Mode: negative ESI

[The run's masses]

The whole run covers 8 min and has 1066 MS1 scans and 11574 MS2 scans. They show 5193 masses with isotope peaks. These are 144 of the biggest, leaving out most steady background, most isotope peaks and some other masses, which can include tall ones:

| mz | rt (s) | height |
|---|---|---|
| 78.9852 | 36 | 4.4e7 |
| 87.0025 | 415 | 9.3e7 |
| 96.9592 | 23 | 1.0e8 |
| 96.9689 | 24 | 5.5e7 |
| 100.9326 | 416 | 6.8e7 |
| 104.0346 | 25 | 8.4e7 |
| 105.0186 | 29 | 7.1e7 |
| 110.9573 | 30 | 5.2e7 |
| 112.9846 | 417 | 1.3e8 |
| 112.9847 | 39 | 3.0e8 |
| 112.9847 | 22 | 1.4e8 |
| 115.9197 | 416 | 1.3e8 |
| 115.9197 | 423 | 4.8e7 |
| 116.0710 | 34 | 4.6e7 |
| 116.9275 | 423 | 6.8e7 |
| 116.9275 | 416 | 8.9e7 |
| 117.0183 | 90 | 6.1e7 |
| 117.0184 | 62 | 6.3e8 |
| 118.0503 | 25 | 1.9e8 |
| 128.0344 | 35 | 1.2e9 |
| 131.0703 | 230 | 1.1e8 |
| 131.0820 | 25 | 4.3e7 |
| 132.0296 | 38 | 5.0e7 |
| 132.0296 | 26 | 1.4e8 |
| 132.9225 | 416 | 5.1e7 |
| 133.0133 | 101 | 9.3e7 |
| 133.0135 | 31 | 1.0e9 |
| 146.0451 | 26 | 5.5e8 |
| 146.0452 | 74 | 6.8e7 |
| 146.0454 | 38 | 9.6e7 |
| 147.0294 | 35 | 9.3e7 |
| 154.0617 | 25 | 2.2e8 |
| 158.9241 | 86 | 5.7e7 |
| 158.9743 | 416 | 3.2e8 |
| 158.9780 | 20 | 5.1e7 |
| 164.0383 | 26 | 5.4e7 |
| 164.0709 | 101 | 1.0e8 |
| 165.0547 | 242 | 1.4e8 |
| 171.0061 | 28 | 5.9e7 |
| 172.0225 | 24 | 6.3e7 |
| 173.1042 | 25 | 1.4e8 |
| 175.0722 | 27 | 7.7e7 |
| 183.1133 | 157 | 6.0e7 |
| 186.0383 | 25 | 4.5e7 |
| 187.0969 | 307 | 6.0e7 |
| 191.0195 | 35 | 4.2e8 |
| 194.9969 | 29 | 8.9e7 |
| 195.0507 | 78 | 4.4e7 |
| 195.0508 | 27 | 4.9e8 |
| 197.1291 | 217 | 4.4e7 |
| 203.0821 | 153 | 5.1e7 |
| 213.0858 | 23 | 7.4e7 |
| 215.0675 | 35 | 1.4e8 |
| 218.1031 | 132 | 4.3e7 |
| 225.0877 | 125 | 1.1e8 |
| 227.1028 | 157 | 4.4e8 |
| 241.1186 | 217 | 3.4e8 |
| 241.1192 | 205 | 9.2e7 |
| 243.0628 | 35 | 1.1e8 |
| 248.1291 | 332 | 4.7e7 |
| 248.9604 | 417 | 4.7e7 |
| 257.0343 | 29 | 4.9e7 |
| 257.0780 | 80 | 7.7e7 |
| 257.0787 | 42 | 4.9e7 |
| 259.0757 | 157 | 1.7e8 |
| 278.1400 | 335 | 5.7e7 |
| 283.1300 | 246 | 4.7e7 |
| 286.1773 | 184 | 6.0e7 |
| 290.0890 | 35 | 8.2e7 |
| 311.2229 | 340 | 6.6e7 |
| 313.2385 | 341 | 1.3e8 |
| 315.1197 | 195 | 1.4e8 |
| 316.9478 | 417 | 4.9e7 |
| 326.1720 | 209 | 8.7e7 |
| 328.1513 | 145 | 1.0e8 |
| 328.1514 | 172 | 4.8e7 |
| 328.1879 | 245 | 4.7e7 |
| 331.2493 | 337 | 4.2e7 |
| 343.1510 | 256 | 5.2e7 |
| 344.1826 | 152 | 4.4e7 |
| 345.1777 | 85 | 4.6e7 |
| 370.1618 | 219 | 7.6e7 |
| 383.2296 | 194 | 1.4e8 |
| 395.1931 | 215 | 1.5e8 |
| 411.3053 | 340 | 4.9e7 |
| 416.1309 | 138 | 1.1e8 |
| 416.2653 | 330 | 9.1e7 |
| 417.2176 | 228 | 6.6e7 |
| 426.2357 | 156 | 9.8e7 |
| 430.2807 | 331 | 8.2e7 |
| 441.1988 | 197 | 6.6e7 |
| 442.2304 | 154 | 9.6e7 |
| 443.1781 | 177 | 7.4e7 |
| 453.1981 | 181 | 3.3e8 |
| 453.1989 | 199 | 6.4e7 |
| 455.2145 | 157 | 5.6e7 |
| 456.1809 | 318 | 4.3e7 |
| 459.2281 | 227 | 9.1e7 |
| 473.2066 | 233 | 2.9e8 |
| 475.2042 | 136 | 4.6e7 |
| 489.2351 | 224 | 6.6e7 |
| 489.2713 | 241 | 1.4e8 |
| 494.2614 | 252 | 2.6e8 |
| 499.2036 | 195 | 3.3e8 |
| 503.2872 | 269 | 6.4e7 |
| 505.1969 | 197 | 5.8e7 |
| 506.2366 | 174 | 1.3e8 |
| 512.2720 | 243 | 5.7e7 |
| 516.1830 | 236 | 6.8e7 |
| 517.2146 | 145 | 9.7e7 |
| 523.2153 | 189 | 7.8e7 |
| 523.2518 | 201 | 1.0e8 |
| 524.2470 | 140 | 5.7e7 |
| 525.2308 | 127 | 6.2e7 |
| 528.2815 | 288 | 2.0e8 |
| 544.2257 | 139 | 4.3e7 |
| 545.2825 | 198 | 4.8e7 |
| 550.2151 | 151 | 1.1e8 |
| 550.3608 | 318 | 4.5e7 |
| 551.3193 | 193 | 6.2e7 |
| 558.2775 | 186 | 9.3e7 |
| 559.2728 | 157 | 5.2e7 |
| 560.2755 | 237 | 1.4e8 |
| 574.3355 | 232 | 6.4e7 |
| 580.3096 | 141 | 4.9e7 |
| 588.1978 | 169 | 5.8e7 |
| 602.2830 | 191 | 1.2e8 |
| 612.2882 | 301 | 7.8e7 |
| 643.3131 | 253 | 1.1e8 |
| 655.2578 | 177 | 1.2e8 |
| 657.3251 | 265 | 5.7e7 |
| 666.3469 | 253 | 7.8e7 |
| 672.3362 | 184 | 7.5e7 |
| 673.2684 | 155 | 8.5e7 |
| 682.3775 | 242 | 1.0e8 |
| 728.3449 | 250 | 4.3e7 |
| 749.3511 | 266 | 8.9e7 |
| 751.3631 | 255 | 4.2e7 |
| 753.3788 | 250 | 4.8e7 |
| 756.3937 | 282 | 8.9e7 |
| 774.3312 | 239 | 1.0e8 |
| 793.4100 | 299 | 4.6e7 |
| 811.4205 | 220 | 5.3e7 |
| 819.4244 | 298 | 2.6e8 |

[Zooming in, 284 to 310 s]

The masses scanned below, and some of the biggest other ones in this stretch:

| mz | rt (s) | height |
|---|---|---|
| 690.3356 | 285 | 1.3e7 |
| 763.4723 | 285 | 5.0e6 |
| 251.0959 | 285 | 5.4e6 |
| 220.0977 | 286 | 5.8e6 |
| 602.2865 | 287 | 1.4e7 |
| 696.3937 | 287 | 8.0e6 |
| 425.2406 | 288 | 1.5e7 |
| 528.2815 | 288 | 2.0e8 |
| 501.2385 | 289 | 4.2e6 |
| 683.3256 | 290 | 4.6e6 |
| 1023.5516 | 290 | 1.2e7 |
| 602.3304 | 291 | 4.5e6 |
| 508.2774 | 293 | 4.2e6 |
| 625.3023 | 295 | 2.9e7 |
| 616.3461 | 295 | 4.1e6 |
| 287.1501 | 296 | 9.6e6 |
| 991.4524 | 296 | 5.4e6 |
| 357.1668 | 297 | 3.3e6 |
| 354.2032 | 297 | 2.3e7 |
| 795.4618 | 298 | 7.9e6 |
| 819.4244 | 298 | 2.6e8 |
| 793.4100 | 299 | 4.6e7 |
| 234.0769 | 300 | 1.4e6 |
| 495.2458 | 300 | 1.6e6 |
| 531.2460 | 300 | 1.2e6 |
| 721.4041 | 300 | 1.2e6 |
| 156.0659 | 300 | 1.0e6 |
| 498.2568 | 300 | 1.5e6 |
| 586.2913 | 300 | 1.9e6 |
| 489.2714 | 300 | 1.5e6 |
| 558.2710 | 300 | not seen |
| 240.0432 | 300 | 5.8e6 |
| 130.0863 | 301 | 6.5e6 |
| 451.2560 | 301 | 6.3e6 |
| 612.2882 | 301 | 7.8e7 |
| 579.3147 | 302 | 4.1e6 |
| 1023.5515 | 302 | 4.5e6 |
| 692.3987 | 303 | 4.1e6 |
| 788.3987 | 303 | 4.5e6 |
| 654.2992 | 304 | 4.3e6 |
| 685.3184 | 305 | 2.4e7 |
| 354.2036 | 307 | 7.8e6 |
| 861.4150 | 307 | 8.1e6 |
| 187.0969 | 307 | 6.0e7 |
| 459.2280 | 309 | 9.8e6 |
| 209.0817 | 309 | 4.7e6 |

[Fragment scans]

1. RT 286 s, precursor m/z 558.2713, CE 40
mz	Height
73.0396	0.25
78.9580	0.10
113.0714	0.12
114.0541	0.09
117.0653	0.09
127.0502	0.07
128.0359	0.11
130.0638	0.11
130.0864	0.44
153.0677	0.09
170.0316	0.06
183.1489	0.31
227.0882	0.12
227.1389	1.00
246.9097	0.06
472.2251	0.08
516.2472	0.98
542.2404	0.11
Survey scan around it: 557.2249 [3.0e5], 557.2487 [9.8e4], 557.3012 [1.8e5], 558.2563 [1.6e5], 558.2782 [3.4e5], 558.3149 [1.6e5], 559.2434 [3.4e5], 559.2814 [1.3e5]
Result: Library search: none. No formula scored well. Small ions: 117.0653 C4H9N2O2-, 113.0714 C5H9N2O-, 73.0396 C2H5N2O-.

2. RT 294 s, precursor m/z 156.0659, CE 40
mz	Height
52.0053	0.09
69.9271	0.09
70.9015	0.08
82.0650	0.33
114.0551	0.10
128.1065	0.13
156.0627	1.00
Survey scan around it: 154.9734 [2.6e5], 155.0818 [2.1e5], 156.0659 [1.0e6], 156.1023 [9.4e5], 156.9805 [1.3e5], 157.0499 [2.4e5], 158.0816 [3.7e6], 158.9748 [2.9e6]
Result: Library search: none. No formula scored well. Mass differences fit C2H2O to 114.0551, C2H2O3 to 82.0650. Small ions: 114.0551 C5H8NO2-. The spectrum may be mixed.

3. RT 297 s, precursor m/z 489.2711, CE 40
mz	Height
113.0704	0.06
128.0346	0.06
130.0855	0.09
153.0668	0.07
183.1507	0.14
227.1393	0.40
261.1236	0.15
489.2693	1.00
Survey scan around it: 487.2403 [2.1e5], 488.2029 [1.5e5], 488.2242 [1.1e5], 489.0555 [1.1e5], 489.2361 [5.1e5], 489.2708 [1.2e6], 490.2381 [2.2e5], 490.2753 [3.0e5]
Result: Composition C25H37N4O6-; not identified further.
Fragment ions: 113.0704 = C5H9N2O-; 128.0346 = C5H6NO3-; 130.0855 = C6H12NO2-; 153.0668 = C7H9N2O2-; 227.1393 = C11H19N2O3-; 261.1236 = C14H17N2O3-; 489.2693 = C25H37N4O6- (precursor)

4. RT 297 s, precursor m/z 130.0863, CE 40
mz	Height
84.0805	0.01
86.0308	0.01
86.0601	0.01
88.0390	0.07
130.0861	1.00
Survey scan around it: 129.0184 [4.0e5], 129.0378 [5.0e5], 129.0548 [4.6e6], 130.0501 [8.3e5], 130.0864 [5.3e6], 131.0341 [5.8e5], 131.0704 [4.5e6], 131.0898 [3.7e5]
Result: Composition C6H12NO2-; not identified further.
Fragment ions: 84.0805 = C5H10N- (CH2O2 lost); 86.0601 = C4H8NO- (C2H4O lost); 88.0390 = C3H6NO2- (C3H6 lost); 130.0861 = C6H12NO2- (precursor)

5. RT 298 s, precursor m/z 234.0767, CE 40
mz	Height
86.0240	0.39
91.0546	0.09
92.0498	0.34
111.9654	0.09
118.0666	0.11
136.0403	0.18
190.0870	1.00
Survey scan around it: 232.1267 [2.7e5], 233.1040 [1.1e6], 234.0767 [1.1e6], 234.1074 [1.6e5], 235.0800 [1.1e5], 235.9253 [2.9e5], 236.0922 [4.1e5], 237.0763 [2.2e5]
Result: Likely formula C12H13NO4 ([M-H]-, ion C12H12NO4-). Likely class: Carboxylic acids and derivatives.
Fragment ions: 86.0240 = C3H4NO2-; 91.0546 = C7H7-; 92.0498 = C6H6N-; 136.0403 = C7H6NO2- (C5H6O2 lost); 190.0870 = C11H12NO2- (CO2 lost)
Chance of each structure for C12H13NO4 [M-H]-: 2-(2-oxopropanoylamino)-3-phenylpropanoic acid, CC(=O)C(=O)NC(Cc1ccccc1)C(=O)O 0.29; 2-[[(2S)-oxirane-2-carbonyl]amino]-3-phenylpropanoic acid, O=C(O)C(Cc1ccccc1)NC(=O)C1CO1 0.05; 2-(2-carboxyethylideneamino)-3-phenylpropanoic acid, O=C(O)CC=NC(Cc1ccccc1)C(=O)O 0.04; none of these 0.62

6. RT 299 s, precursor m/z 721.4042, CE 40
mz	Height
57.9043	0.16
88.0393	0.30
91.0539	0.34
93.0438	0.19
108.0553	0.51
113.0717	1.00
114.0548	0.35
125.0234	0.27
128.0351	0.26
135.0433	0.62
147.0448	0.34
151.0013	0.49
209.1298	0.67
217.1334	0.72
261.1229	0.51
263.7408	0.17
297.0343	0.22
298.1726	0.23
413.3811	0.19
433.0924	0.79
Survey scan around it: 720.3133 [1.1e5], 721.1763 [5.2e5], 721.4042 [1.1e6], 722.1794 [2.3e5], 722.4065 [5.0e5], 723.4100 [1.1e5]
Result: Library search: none. No formula scored well. Small ions: 114.0548 C5H8NO2-, 113.0717 C5H9N2O-, 88.0393 C3H6NO2-.

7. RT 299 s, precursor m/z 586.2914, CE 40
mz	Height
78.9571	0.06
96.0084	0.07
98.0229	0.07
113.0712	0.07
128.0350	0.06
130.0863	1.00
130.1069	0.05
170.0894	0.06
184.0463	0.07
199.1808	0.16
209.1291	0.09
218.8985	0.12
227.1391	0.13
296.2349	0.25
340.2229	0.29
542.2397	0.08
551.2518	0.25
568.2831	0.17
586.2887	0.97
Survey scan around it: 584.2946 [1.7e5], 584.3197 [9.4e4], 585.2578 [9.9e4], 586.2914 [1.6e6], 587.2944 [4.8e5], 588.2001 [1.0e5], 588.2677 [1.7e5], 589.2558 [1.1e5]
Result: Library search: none. Formula candidates: C22H44N5O13- 0.16. Mass differences fit H2O + NH3 to 551.2518. Small ions: 113.0712 C5H9N2O-, 96.0084 C4H2NO2-.

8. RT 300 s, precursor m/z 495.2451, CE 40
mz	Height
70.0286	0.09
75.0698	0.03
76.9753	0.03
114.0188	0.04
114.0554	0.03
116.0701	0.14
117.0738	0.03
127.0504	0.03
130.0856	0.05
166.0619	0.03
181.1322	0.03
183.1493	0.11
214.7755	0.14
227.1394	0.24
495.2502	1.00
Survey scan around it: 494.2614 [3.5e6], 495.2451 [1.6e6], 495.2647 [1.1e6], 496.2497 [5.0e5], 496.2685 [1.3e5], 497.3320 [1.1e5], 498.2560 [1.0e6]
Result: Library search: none. No formula scored well. Small ions: 116.0701 C5H10NO2-, 114.0554 C5H8NO2-, 114.0188 C4H4NO3-, 70.0286 C3H4NO-.

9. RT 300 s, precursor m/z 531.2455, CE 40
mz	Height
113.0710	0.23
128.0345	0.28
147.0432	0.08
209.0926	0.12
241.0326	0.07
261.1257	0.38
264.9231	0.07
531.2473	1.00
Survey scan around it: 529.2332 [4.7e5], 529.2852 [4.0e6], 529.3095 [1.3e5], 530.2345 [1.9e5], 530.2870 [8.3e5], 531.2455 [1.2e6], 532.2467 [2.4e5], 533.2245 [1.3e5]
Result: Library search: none. Formula candidates: C26H35N4O8- 0.08. Small ions: 128.0345 C5H6NO3-, 113.0710 C5H9N2O-.

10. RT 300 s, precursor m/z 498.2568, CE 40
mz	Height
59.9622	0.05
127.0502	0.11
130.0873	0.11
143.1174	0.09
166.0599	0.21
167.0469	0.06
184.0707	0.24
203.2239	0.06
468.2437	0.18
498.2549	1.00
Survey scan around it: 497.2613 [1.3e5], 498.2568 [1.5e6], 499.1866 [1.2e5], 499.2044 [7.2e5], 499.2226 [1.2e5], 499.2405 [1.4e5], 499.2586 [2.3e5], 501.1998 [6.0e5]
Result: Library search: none. No formula scored well. Mass differences fit CH2O to 468.2437. Small ions: 130.0873 C6H12NO2-.

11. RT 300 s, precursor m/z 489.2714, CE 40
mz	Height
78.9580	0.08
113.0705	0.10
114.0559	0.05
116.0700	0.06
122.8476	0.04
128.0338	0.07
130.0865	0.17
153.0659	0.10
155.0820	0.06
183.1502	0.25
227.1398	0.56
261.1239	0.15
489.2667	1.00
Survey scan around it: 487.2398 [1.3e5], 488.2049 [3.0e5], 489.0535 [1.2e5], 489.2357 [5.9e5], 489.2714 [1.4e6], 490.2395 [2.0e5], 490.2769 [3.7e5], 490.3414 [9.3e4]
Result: Composition C25H37N4O6-; not identified further. Likely class: Carboxylic acids and derivatives.
Fragment ions: 113.0705 = C5H9N2O-; 114.0559 = C5H8NO2-; 116.0700 = C5H10NO2-; 128.0338 = C5H6NO3-; 130.0865 = C6H12NO2-; 153.0659 = C7H9N2O2-; 155.0820 = C7H11N2O2-; 183.1502 = C10H19N2O-; 227.1398 = C11H19N2O3-; 261.1239 = C14H17N2O3-; 489.2667 = C25H37N4O6- (precursor)

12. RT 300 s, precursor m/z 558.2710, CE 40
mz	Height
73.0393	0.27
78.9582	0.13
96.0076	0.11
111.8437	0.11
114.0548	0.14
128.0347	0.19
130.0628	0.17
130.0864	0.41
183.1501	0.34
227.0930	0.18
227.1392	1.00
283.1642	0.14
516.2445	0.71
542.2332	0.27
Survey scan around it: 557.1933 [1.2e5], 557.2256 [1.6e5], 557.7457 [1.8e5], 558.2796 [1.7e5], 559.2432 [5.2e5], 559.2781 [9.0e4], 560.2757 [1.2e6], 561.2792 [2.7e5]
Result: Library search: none. No formula scored well. Small ions: 128.0347 C5H6NO3-, 114.0548 C5H8NO2-, 73.0393 C2H5N2O-.

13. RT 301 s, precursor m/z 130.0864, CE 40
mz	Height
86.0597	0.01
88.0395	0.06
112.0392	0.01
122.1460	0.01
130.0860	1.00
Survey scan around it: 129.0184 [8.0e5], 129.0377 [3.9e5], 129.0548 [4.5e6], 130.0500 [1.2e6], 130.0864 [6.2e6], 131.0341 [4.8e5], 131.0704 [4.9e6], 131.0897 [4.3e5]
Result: Composition C6H12NO2-; not identified further. Likely class: Carboxylic acids and derivatives.
Fragment ions: 86.0597 = C4H8NO- (C2H4O lost); 88.0395 = C3H6NO2- (C3H6 lost); 130.0860 = C6H12NO2- (precursor)

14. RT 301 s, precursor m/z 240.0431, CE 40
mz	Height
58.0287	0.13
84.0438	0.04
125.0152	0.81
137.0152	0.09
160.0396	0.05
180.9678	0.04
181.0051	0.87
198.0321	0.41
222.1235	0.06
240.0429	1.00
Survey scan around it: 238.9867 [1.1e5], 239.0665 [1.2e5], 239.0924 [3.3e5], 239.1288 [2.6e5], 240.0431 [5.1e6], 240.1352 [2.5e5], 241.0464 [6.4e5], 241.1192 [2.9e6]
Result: Likely formula C11H12ClNO3 ([M-H]-, ion C11H11ClNO3-).
Fragment ions: 58.0287 = C2H4NO-; 84.0438 = C4H6NO-; 125.0152 = C7H6Cl-; 137.0152 = C8H6Cl-; 160.0396 = C9H6NO2- (C2H5ClO lost); 181.0051 = C9H6ClO2- (C2H5NO lost); 198.0321 = C9H9ClNO2- (C2H2O lost); 240.0429 = C11H11ClNO3- (precursor)
Chance of each structure for C11H12ClNO3 [M-H]-: N-acetyl-4-chlorophenylalanine, CC(=O)NC(Cc1ccc(Cl)cc1)C(=O)O 0.17; 2-acetamido-3-(2-chlorophenyl)propanoic acid, CC(=O)NC(Cc1ccccc1Cl)C(=O)O 0.14; 2-acetamido-3-(3-chlorophenyl)propanoic acid, CC(=O)NC(Cc1cccc(Cl)c1)C(=O)O 0.04; none of these 0.65

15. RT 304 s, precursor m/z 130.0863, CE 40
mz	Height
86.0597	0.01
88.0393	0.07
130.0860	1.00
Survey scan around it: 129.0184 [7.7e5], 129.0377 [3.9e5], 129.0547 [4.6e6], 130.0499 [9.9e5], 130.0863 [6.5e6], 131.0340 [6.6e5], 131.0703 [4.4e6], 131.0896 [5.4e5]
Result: Composition C6H12NO2-; not identified further.
Fragment ions: 86.0597 = C4H8NO- (C2H4O lost); 88.0393 = C3H6NO2- (C3H6 lost); 130.0860 = C6H12NO2- (precursor)

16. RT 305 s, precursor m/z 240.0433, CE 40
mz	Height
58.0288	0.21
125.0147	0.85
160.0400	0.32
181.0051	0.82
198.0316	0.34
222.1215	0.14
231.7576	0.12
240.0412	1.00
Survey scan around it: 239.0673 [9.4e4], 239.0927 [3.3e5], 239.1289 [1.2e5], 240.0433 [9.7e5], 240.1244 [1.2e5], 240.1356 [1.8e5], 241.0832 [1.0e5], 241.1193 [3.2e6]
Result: Likely formula C11H12ClNO3 ([M-H]-, ion C11H11ClNO3-). Likely class: Carboxylic acids and derivatives.
Fragment ions: 58.0288 = C2H4NO-; 125.0147 = C7H6Cl-; 160.0400 = C9H6NO2- (C2H5ClO lost); 181.0051 = C9H6ClO2- (C2H5NO lost); 198.0316 = C9H9ClNO2- (C2H2O lost); 240.0412 = C11H11ClNO3- (precursor)
Chance of each structure for C11H12ClNO3 [M-H]-: N-acetyl-4-chlorophenylalanine, CC(=O)NC(Cc1ccc(Cl)cc1)C(=O)O 0.17; 2-acetamido-3-(2-chlorophenyl)propanoic acid, CC(=O)NC(Cc1ccccc1Cl)C(=O)O 0.14; 2-acetamido-3-(3-chlorophenyl)propanoic acid, CC(=O)NC(Cc1cccc(Cl)c1)C(=O)O 0.04; none of these 0.65

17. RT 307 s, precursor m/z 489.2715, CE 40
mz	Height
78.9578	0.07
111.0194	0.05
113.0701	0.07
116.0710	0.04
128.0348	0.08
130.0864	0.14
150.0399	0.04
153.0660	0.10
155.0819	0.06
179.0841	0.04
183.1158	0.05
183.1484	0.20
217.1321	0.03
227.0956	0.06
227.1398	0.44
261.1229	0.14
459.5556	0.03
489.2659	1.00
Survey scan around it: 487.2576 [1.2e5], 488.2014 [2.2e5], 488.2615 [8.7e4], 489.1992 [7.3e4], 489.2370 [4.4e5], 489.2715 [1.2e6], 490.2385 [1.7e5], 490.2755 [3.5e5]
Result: Composition C25H37N4O6-; not identified further.
Fragment ions: 111.0194 = C4H3N2O2-; 113.0701 = C5H9N2O-; 116.0710 = C5H10NO2-; 128.0348 = C5H6NO3-; 130.0864 = C6H12NO2-; 150.0399 = C4H8NO5-; 153.0660 = C7H9N2O2-; 155.0819 = C7H11N2O2-; 179.0841 = C14H11-; 183.1158 = C14H15-; 183.1484 = C10H19N2O-; 217.1321 = C13H17N2O-; 227.1398 = C11H19N2O3-; 261.1229 = C14H17N2O3-; 489.2659 = C25H37N4O6- (precursor)

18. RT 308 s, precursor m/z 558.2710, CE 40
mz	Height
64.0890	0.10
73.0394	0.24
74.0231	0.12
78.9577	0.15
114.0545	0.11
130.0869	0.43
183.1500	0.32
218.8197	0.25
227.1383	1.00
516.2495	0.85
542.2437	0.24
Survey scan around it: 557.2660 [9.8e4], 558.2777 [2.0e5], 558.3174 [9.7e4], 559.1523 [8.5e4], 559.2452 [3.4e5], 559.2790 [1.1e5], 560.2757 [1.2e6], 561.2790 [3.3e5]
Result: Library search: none. No formula scored well. Small ions: 74.0231 C2H4NO2-, 73.0394 C2H5N2O-.

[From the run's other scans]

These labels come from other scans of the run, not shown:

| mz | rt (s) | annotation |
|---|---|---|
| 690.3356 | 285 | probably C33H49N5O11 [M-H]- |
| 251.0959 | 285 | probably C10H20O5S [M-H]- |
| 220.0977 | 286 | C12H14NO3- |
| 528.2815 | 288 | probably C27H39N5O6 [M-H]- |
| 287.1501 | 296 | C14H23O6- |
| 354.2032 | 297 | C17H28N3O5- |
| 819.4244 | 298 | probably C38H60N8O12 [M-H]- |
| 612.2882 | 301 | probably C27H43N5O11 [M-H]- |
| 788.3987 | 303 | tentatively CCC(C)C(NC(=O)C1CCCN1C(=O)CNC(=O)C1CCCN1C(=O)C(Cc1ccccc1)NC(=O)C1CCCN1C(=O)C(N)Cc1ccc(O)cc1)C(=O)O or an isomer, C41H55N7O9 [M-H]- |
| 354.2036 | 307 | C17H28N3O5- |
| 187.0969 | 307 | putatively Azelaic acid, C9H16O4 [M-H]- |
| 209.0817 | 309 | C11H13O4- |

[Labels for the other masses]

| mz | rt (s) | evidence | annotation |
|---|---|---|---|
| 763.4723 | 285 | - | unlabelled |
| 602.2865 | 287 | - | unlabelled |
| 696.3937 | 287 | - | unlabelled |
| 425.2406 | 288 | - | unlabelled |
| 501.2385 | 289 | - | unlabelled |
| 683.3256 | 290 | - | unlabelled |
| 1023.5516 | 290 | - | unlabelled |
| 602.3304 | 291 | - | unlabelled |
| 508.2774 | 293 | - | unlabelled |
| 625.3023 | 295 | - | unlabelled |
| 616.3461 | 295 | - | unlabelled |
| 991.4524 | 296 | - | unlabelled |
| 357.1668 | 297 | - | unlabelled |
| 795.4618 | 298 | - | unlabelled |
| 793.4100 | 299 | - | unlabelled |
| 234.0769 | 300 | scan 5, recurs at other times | probably C12H13NO4 [M-H]- (perhaps background, or a peak's tail) |
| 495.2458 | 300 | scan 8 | unlabelled |
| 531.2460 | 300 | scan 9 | unlabelled |
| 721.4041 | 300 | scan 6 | unlabelled |
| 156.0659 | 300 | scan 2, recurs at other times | unlabelled (perhaps background, or a peak's tail) |
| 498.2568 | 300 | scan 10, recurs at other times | unlabelled (perhaps background, or a peak's tail) |
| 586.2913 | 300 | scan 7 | unlabelled |
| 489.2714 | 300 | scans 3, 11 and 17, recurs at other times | C25H37N4O6- (perhaps background, or a peak's tail) |
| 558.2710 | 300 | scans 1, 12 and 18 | unlabelled |
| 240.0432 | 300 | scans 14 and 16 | probably C11H12ClNO3 [M-H]- |
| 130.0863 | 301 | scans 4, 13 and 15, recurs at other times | C6H12NO2- (perhaps background, or a peak's tail) |
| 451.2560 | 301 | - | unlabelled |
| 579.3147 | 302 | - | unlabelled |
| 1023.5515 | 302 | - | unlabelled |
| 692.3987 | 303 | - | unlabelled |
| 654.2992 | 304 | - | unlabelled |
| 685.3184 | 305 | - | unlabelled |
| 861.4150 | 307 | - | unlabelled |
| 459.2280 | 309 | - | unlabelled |